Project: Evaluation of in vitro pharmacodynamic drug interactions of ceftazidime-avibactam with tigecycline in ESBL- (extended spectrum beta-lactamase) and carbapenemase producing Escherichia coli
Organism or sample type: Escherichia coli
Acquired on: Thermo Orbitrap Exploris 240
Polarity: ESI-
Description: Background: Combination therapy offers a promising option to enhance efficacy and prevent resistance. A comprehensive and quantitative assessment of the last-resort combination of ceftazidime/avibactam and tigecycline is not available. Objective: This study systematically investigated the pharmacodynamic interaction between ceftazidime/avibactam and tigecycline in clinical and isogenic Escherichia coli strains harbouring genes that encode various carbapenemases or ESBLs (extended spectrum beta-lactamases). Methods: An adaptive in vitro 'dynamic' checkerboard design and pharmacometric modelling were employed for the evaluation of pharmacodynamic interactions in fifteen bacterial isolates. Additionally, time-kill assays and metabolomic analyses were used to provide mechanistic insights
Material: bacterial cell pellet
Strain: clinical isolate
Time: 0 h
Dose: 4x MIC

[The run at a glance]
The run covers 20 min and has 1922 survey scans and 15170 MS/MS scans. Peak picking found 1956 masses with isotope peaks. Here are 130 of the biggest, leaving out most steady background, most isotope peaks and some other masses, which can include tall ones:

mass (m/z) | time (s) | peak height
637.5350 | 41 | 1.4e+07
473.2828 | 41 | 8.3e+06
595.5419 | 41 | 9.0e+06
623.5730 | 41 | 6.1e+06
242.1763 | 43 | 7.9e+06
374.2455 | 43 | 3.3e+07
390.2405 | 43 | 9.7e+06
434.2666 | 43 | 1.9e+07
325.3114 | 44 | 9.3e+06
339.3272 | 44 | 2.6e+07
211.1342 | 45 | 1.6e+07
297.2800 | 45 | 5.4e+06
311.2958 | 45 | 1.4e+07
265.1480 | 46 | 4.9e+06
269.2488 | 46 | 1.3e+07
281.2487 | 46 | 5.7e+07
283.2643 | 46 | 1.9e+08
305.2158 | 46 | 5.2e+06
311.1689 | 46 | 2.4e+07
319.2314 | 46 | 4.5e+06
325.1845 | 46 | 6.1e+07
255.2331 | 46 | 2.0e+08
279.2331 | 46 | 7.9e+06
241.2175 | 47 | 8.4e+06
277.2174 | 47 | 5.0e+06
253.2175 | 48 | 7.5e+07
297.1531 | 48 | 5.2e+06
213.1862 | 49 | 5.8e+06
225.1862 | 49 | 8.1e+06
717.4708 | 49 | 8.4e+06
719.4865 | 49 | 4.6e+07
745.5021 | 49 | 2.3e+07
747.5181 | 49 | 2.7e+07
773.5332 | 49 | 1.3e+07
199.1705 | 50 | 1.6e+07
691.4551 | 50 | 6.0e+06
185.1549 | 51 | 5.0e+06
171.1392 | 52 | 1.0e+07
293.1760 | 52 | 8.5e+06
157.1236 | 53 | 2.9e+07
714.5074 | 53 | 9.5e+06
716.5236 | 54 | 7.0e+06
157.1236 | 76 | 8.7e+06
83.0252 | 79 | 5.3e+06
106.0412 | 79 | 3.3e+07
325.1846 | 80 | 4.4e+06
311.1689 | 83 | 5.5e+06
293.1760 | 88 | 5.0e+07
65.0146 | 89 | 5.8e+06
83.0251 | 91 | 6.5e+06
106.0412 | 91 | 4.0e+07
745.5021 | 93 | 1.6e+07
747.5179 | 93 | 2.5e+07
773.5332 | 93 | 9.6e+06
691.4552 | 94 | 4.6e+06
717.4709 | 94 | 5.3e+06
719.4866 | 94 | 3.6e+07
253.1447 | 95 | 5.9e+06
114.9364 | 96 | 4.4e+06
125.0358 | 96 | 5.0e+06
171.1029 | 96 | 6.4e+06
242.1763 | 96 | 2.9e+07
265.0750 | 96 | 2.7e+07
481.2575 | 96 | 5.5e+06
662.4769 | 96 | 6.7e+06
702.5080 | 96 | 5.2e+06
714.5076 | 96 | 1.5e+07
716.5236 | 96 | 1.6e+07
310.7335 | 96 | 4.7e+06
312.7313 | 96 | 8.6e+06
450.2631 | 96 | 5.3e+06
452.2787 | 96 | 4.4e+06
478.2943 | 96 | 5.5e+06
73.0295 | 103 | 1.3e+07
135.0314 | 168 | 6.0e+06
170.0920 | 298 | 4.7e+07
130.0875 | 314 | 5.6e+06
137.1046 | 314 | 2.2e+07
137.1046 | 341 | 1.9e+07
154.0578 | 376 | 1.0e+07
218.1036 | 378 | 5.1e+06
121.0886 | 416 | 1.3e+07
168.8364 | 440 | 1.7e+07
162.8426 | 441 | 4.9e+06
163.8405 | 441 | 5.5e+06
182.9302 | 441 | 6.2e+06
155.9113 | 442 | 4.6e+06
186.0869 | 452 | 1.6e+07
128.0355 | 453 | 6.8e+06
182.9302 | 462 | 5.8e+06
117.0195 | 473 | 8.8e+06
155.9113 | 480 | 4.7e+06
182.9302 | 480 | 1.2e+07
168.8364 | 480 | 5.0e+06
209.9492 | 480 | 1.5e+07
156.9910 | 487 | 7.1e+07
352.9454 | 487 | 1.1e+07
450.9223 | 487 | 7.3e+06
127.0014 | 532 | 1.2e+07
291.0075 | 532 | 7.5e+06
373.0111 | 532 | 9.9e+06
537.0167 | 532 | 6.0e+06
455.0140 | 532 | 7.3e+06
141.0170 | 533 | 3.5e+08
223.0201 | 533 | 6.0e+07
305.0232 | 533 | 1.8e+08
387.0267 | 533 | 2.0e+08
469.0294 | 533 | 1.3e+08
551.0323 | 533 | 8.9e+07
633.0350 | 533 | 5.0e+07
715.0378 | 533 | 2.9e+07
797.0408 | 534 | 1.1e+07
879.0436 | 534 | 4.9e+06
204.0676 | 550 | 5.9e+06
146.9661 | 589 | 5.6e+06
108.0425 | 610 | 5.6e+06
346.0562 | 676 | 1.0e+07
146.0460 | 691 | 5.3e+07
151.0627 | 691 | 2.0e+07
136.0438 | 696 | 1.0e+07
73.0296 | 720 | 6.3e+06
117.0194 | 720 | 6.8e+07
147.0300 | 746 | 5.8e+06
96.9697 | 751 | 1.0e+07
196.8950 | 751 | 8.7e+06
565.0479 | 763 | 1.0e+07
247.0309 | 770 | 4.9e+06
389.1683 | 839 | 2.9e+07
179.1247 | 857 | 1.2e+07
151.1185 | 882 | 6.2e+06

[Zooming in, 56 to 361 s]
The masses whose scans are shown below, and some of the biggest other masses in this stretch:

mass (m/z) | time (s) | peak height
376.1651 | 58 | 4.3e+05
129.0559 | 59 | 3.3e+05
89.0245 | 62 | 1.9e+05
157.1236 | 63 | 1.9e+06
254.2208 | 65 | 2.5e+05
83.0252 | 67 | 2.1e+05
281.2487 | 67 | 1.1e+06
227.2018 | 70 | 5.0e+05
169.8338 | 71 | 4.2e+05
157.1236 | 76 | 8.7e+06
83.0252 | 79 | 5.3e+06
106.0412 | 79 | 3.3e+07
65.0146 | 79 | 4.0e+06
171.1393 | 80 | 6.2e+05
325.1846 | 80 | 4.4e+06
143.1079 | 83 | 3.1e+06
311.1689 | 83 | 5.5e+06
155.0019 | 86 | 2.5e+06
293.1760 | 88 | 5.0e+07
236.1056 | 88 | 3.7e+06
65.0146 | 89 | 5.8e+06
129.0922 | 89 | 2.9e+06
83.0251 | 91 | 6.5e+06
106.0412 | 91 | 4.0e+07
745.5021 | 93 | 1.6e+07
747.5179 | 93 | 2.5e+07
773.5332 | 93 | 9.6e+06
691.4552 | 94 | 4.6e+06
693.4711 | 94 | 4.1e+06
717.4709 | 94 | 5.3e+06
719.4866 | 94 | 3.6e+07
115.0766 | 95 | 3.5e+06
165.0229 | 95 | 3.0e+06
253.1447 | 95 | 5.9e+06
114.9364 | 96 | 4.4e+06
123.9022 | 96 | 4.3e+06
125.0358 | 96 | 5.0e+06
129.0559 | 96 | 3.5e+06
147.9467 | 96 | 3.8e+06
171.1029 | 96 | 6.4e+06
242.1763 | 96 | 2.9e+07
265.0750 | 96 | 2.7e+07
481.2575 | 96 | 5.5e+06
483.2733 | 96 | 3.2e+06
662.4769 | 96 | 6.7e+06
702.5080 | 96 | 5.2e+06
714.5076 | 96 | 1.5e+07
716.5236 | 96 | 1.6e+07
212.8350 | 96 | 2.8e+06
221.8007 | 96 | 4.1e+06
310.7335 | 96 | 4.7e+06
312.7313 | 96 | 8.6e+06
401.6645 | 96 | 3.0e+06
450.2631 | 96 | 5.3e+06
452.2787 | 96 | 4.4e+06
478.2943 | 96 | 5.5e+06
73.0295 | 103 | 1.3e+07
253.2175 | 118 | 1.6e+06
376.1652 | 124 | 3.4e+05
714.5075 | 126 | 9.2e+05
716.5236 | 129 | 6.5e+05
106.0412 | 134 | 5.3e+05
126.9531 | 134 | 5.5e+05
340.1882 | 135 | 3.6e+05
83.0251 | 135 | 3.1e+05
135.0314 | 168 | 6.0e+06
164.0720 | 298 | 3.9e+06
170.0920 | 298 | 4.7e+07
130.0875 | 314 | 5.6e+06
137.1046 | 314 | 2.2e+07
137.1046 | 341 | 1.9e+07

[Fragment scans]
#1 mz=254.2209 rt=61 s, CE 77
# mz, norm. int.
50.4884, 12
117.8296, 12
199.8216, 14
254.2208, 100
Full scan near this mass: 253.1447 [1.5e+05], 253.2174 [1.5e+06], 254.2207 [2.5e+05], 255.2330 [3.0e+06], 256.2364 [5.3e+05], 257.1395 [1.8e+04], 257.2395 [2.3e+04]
Composition C16H29O2-; not identified further. What was isolated is the M+1 isotope of that ion.

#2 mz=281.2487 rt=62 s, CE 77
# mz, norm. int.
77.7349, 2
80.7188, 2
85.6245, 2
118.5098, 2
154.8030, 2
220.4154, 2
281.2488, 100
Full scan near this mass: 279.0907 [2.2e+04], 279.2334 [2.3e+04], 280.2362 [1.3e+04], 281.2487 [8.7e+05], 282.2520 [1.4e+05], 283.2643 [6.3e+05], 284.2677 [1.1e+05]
Composition C18H33O2-; not identified further. This scan alone may not settle the call.

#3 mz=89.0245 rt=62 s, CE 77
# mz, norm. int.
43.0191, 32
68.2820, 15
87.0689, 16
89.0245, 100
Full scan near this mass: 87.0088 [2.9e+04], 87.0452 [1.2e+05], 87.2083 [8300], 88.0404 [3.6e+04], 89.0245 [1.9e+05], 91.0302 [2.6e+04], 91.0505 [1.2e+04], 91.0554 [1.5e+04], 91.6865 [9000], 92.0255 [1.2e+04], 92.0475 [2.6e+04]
Composition C3H5O3-; not identified further. This scan alone may not settle the call. (p = 0.98).
Peak formulas, by exact mass: 89.0245 C3H5O3- (precursor); 43.0191 C2H3O-

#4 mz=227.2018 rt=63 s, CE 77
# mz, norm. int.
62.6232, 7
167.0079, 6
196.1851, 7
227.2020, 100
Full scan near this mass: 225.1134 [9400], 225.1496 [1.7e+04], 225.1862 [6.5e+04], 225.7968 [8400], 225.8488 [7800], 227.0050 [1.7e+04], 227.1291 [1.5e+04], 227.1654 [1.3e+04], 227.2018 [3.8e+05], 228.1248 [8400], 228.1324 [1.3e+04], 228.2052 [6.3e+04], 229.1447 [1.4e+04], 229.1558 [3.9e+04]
Composition C14H27O2-; not identified further. This scan alone may not settle the call.

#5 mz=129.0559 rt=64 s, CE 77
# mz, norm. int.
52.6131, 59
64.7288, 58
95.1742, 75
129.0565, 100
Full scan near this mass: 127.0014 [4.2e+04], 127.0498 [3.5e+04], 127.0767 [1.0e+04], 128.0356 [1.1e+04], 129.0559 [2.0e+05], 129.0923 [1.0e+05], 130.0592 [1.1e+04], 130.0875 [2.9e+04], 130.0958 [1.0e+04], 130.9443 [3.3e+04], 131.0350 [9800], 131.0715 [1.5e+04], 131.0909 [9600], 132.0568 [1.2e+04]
Best ion formula, uncertain: C6H9O3-. This scan alone may not settle the call.

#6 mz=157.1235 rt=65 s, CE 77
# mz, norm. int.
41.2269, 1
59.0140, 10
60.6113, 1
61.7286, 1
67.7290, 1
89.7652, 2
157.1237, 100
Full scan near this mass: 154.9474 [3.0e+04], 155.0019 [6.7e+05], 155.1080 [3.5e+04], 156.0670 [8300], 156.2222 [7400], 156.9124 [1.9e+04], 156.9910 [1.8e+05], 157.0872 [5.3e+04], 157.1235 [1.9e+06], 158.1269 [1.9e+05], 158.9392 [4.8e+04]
Composition C9H17O2-; not identified further. This scan alone may not settle the call. (p = 0.97).
Structure candidates for C9H18O2 [M-H]-, most likely first: 29% Heptyl acetate, CCCCCCCOC(C)=O; 71% other
Peak formulas, by exact mass: 157.1237 C9H17O2- (precursor); 59.0140 C2H3O2-

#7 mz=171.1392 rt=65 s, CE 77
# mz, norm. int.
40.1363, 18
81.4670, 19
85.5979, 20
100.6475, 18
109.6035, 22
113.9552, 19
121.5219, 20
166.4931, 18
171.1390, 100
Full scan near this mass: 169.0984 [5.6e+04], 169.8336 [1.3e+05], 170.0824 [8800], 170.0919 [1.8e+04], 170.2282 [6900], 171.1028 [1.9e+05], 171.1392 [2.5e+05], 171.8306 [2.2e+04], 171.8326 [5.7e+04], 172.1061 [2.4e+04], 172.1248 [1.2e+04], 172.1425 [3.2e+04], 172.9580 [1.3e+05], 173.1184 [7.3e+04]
Best ion formula, uncertain: C10H19O2-. This scan alone may not settle the call.

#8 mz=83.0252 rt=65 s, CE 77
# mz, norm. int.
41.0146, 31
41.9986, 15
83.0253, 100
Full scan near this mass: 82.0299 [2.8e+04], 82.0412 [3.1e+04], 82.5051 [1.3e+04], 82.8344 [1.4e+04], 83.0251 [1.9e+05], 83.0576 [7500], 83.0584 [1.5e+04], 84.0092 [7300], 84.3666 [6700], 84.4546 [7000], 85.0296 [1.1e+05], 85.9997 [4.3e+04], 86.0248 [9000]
Likely formula C3H4N2O ([M-H]-, ion C3H3N2O-). (p = 0.98).
Structure candidates for C3H4N2O [M-H]-, most likely first: 35% N-cyanoacetamide, CC(=O)NC#N; 65% other
Peak formulas, by exact mass: 83.0253 C3H3N2O- (precursor); 41.9986 CNO-

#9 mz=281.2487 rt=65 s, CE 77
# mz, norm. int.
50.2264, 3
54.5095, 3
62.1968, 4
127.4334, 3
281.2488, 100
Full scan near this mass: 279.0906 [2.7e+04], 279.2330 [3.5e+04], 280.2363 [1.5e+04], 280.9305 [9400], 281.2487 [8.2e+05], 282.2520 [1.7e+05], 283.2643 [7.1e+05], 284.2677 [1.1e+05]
Composition C18H33O2-; not identified further. This scan alone may not settle the call.

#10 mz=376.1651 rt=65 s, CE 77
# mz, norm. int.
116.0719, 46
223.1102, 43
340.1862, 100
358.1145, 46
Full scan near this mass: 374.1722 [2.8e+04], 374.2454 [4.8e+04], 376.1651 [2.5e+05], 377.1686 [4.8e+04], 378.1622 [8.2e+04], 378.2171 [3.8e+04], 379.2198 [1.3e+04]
Composition C16H27ClN3O5-; not identified further. Another ion of the same compound would help confirm this.

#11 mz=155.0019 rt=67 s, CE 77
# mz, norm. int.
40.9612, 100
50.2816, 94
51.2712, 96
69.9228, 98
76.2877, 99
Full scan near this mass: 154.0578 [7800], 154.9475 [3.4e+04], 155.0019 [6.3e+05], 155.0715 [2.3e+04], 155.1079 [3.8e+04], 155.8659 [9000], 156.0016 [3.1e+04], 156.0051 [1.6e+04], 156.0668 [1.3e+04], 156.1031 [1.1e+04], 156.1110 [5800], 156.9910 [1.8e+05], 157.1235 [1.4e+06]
Best ion formula, uncertain: C3H7O5S-. This scan alone may not settle the call. Some main peaks are unassigned, so the spectrum may be mixed.

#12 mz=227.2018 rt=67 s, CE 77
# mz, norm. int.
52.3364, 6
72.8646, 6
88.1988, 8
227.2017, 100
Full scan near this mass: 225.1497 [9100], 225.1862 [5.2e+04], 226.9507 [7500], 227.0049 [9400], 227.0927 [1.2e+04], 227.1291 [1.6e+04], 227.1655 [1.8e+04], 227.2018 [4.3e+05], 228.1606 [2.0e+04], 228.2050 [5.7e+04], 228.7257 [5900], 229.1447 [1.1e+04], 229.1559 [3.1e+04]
Composition C14H27O2-; not identified further. This scan alone may not settle the call.

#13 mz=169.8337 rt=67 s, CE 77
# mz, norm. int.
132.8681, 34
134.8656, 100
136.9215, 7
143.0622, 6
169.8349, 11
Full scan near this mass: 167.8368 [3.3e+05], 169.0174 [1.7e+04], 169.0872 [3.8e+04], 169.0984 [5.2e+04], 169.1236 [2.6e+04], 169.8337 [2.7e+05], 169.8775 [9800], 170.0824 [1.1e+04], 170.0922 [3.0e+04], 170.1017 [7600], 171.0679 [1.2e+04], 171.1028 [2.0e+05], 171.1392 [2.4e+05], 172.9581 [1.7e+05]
Likely inorganic or metal-containing ion. (p = 0.65)

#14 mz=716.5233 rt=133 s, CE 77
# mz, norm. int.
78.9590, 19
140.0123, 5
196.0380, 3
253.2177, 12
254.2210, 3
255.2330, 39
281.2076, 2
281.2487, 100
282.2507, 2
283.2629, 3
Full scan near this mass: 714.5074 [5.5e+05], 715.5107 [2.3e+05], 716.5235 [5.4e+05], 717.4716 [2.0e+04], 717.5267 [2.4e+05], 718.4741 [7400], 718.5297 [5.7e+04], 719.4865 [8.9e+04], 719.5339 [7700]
The fragments point to phosphatidylethanolamine: PE 16:0_18:1, C39H76NO8P, [M-H]-. Double-bond positions are not determined.
Peak formulas, by exact mass: 281.2487 C18H33O2-; 255.2330 C16H31O2-; 253.2177 C16H29O2-; 140.0123 C2H7NO4P-; 78.9590 O3P-

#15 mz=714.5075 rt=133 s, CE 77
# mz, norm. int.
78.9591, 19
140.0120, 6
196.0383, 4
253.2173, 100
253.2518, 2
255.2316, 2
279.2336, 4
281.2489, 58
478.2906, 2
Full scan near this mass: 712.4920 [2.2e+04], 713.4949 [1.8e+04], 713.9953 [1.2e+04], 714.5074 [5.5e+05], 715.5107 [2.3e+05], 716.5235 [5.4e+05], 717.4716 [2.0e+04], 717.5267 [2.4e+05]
The fragments point to phosphatidylethanolamine: PE 16:1_18:1, C39H74NO8P, [M-H]-. Chain lengths come from the fragments; sn-positions and double-bond positions are open.
Peak formulas, by exact mass: 281.2489 C18H33O2-; 279.2336 C18H31O2-; 253.2173 C16H29O2-; 196.0383 C5H11NO5P-; 140.0120 C2H7NO4P-; 78.9591 O3P-

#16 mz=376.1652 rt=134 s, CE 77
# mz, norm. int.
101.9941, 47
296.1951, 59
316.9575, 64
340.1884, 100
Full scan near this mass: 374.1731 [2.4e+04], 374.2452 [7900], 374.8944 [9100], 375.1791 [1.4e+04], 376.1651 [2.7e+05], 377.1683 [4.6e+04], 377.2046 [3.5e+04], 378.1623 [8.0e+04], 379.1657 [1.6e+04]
Likely formula C16H27N3O5 ([M+Cl]-, ion C16H27ClN3O5-). Another ion of the same compound would help confirm this. (p = 0.91).
Peak formulas, by exact mass: 340.1884 C16H26N3O5-

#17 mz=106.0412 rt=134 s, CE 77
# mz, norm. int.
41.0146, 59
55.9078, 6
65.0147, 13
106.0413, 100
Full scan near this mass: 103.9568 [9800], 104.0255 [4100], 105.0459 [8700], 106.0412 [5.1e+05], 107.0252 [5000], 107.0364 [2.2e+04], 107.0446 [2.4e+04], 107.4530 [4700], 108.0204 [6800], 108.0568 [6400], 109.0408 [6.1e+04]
Composition C5H4N3-; not identified further. Possibly formed in the source. (p = 0.94).
Peak formulas, by exact mass: 106.0413 C5H4N3- (precursor); 65.0147 C3HN2-

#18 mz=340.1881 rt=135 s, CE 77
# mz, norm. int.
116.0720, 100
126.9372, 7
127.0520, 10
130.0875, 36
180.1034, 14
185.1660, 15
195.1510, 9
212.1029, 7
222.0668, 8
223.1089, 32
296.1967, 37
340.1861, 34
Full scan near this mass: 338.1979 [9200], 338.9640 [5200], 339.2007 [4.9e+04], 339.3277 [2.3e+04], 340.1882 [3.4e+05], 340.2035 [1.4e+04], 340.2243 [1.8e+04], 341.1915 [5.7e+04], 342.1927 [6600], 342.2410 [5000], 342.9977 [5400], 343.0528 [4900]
Composition C16H26N3O5-; not identified further. (p = 0.99).
Peak formulas, by exact mass: 340.1861 C16H26N3O5- (precursor); 223.1089 C11H15N2O3-; 195.1510 C11H19N2O-; 185.1660 C10H21N2O-; 180.1034 C10H14NO2-; 130.0875 C6H12NO2-; 127.0520 C5H7N2O2-; 116.0720 C5H10NO2-

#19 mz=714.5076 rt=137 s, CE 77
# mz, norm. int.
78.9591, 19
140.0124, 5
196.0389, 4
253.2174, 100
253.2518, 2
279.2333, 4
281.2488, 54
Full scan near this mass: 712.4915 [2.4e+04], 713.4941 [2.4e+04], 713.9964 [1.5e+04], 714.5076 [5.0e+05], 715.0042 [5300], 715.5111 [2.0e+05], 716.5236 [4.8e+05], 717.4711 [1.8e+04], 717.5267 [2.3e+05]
[M-H]- of PE 16:1_18:1, C39H74NO8P (rule-based lipid annotation).
Peak formulas, by exact mass: 281.2488 C18H33O2-; 279.2333 C18H31O2-; 253.2174 C16H29O2-; 196.0389 C5H11NO5P-; 140.0124 C2H7NO4P-; 78.9591 O3P-

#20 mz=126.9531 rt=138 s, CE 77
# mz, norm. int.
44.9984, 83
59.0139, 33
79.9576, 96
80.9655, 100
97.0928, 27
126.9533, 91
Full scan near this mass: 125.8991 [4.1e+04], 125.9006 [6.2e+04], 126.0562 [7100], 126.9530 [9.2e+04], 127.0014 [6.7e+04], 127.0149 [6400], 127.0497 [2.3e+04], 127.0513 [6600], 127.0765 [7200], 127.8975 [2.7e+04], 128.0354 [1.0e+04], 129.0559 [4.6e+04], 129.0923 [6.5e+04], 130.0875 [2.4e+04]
Likely formula CH4O3S2 ([M-H]-, ion CH3O3S2-). (p = 0.92).
Structure candidates for CH4O3S2 [M-H]-, most likely first: 38% sulfanylmethanesulfonic acid, O=S(=O)(O)CS; 37% sulfosulfanylmethane, CSS(=O)(=O)O; 25% other
Peak formulas, by exact mass: 126.9533 CH3O3S2- (precursor); 80.9655 HO3S-; 44.9984 CHO2-

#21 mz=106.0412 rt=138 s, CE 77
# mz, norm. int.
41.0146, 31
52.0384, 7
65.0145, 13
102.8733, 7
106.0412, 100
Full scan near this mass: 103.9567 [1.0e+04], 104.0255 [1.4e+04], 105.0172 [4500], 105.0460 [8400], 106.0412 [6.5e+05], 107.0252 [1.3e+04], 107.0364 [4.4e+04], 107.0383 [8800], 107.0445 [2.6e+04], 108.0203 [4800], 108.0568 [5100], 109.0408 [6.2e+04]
Composition C5H4N3-; not identified further. Possibly formed in the source. (p = 0.96).
Peak formulas, by exact mass: 106.0412 C5H4N3- (precursor); 65.0145 C3HN2-

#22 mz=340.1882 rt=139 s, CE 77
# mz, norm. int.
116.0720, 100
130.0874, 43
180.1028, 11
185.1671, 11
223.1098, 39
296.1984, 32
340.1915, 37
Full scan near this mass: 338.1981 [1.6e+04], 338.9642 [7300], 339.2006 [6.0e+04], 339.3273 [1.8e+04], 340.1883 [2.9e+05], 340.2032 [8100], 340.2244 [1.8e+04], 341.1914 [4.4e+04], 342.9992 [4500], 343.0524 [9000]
Composition C16H26N3O5-; not identified further. (p = 0.99).
Peak formulas, by exact mass: 340.1915 C16H26N3O5- (precursor); 296.1984 C15H26N3O3-; 223.1098 C11H15N2O3-; 185.1671 C10H21N2O-; 180.1028 C10H14NO2-; 130.0874 C6H12NO2-; 116.0720 C5H10NO2-

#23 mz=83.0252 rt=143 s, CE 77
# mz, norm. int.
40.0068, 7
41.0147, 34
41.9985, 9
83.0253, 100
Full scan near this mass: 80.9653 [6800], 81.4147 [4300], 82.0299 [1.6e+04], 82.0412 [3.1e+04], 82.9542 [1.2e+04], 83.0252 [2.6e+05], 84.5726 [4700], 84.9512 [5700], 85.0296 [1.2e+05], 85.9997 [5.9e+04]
Likely formula C3H4N2O ([M-H]-, ion C3H3N2O-). (p = 0.96).
Structure candidates for C3H4N2O [M-H]-, most likely first: 25% N-cyanoacetamide, CC(=O)NC#N; 75% other
Peak formulas, by exact mass: 83.0253 C3H3N2O- (precursor); 41.9985 CNO-

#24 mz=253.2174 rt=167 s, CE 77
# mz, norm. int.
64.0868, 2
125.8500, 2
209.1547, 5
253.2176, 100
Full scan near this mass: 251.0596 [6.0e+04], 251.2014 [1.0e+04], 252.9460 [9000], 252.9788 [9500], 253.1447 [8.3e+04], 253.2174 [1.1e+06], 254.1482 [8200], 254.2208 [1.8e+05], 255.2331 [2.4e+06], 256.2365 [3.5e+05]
Composition C16H29O2-; not identified further. Possibly formed in the source. (p = 1.00).
Peak formulas, by exact mass: 253.2176 C16H29O2- (precursor); 209.1547 C13H21O2-

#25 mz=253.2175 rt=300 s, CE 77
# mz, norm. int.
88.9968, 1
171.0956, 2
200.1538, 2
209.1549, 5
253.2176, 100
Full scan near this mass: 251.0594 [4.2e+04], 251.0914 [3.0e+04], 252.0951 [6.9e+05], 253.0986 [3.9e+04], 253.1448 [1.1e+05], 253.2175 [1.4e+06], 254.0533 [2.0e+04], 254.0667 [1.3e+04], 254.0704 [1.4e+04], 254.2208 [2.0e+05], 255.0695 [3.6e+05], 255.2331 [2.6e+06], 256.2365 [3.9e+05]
Likely formula C16H30O2 ([M-H]-, ion C16H29O2-).

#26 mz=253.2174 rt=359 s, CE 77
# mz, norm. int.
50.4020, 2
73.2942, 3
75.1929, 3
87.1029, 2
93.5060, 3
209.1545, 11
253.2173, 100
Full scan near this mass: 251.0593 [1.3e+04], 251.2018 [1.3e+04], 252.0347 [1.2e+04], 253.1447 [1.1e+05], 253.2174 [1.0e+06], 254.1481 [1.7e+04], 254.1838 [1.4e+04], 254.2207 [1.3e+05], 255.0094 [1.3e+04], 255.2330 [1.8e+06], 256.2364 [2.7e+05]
Composition C16H29O2-; not identified further. This scan alone may not settle the call.

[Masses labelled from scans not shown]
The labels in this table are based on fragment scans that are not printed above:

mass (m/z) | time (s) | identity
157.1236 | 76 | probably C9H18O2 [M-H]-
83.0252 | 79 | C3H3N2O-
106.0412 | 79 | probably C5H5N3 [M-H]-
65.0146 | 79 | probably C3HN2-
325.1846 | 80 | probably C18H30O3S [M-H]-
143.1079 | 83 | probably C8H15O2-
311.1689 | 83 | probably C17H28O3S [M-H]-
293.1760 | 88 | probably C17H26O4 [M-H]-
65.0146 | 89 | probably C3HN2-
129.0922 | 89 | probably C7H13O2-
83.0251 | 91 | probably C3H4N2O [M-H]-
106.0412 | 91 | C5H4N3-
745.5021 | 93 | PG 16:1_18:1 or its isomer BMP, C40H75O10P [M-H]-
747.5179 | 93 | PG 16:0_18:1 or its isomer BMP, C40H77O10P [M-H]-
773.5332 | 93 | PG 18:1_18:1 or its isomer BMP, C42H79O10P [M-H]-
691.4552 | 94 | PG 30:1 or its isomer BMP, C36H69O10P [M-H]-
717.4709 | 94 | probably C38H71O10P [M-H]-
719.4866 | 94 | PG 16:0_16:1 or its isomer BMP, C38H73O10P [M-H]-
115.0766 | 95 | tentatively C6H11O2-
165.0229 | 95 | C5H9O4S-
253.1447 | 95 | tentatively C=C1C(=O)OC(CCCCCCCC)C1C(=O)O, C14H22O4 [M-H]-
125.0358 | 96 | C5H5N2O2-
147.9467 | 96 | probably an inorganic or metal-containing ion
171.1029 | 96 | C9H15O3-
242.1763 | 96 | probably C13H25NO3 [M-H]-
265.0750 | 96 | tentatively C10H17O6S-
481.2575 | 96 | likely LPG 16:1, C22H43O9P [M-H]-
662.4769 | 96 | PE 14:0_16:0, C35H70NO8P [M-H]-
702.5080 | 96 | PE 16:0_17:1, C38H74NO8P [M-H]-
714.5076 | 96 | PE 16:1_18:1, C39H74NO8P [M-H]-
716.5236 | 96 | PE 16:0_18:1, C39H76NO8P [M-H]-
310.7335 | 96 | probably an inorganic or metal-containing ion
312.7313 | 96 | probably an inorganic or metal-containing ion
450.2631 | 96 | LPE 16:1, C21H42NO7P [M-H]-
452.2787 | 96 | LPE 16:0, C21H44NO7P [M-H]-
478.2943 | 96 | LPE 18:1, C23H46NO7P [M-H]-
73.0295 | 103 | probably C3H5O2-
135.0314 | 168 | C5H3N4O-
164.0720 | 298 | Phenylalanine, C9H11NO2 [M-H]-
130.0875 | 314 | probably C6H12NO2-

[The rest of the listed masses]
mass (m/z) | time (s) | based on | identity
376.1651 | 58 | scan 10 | probably C16H27ClN3O5-
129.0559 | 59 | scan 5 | tentatively C6H9O3-
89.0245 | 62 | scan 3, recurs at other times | probably C3H5O3- (perhaps background, or a peak's tail)
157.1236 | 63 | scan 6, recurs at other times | probably C9H17O2- (perhaps background, or a peak's tail)
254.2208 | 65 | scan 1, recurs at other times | perhaps an isotope peak of C16H29O2- (perhaps background, or a peak's tail)
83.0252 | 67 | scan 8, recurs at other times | probably C3H4N2O [M-H]- (perhaps background, or a peak's tail)
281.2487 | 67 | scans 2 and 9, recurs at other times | probably C18H33O2- (perhaps background, or a peak's tail)
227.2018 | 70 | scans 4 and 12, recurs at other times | probably C14H27O2- (perhaps background, or a peak's tail)
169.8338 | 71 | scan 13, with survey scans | probably an isotope peak of 167.8369
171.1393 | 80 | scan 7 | tentatively C10H19O2-
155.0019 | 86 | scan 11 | tentatively C3H7O5S- (the spectrum may be mixed)
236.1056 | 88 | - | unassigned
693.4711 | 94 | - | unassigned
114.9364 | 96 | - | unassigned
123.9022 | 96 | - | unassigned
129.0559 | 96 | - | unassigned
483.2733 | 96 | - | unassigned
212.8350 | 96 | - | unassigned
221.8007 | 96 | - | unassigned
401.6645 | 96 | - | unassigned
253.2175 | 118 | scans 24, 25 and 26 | probably C16H30O2 [M-H]-
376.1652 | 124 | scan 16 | probably C16H27N3O5 [M+Cl]-
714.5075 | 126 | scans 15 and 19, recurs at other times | PE 16:1_18:1, C39H74NO8P [M-H]- (perhaps background, or a peak's tail)
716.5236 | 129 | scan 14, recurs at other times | PE 16:0_18:1, C39H76NO8P [M-H]- (perhaps background, or a peak's tail)
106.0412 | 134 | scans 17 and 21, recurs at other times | C5H4N3- (perhaps background, or a peak's tail)
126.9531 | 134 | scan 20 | probably CH4O3S2 [M-H]-
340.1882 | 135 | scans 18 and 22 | C16H26N3O5-
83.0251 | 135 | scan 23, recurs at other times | probably C3H4N2O [M-H]- (perhaps background, or a peak's tail)
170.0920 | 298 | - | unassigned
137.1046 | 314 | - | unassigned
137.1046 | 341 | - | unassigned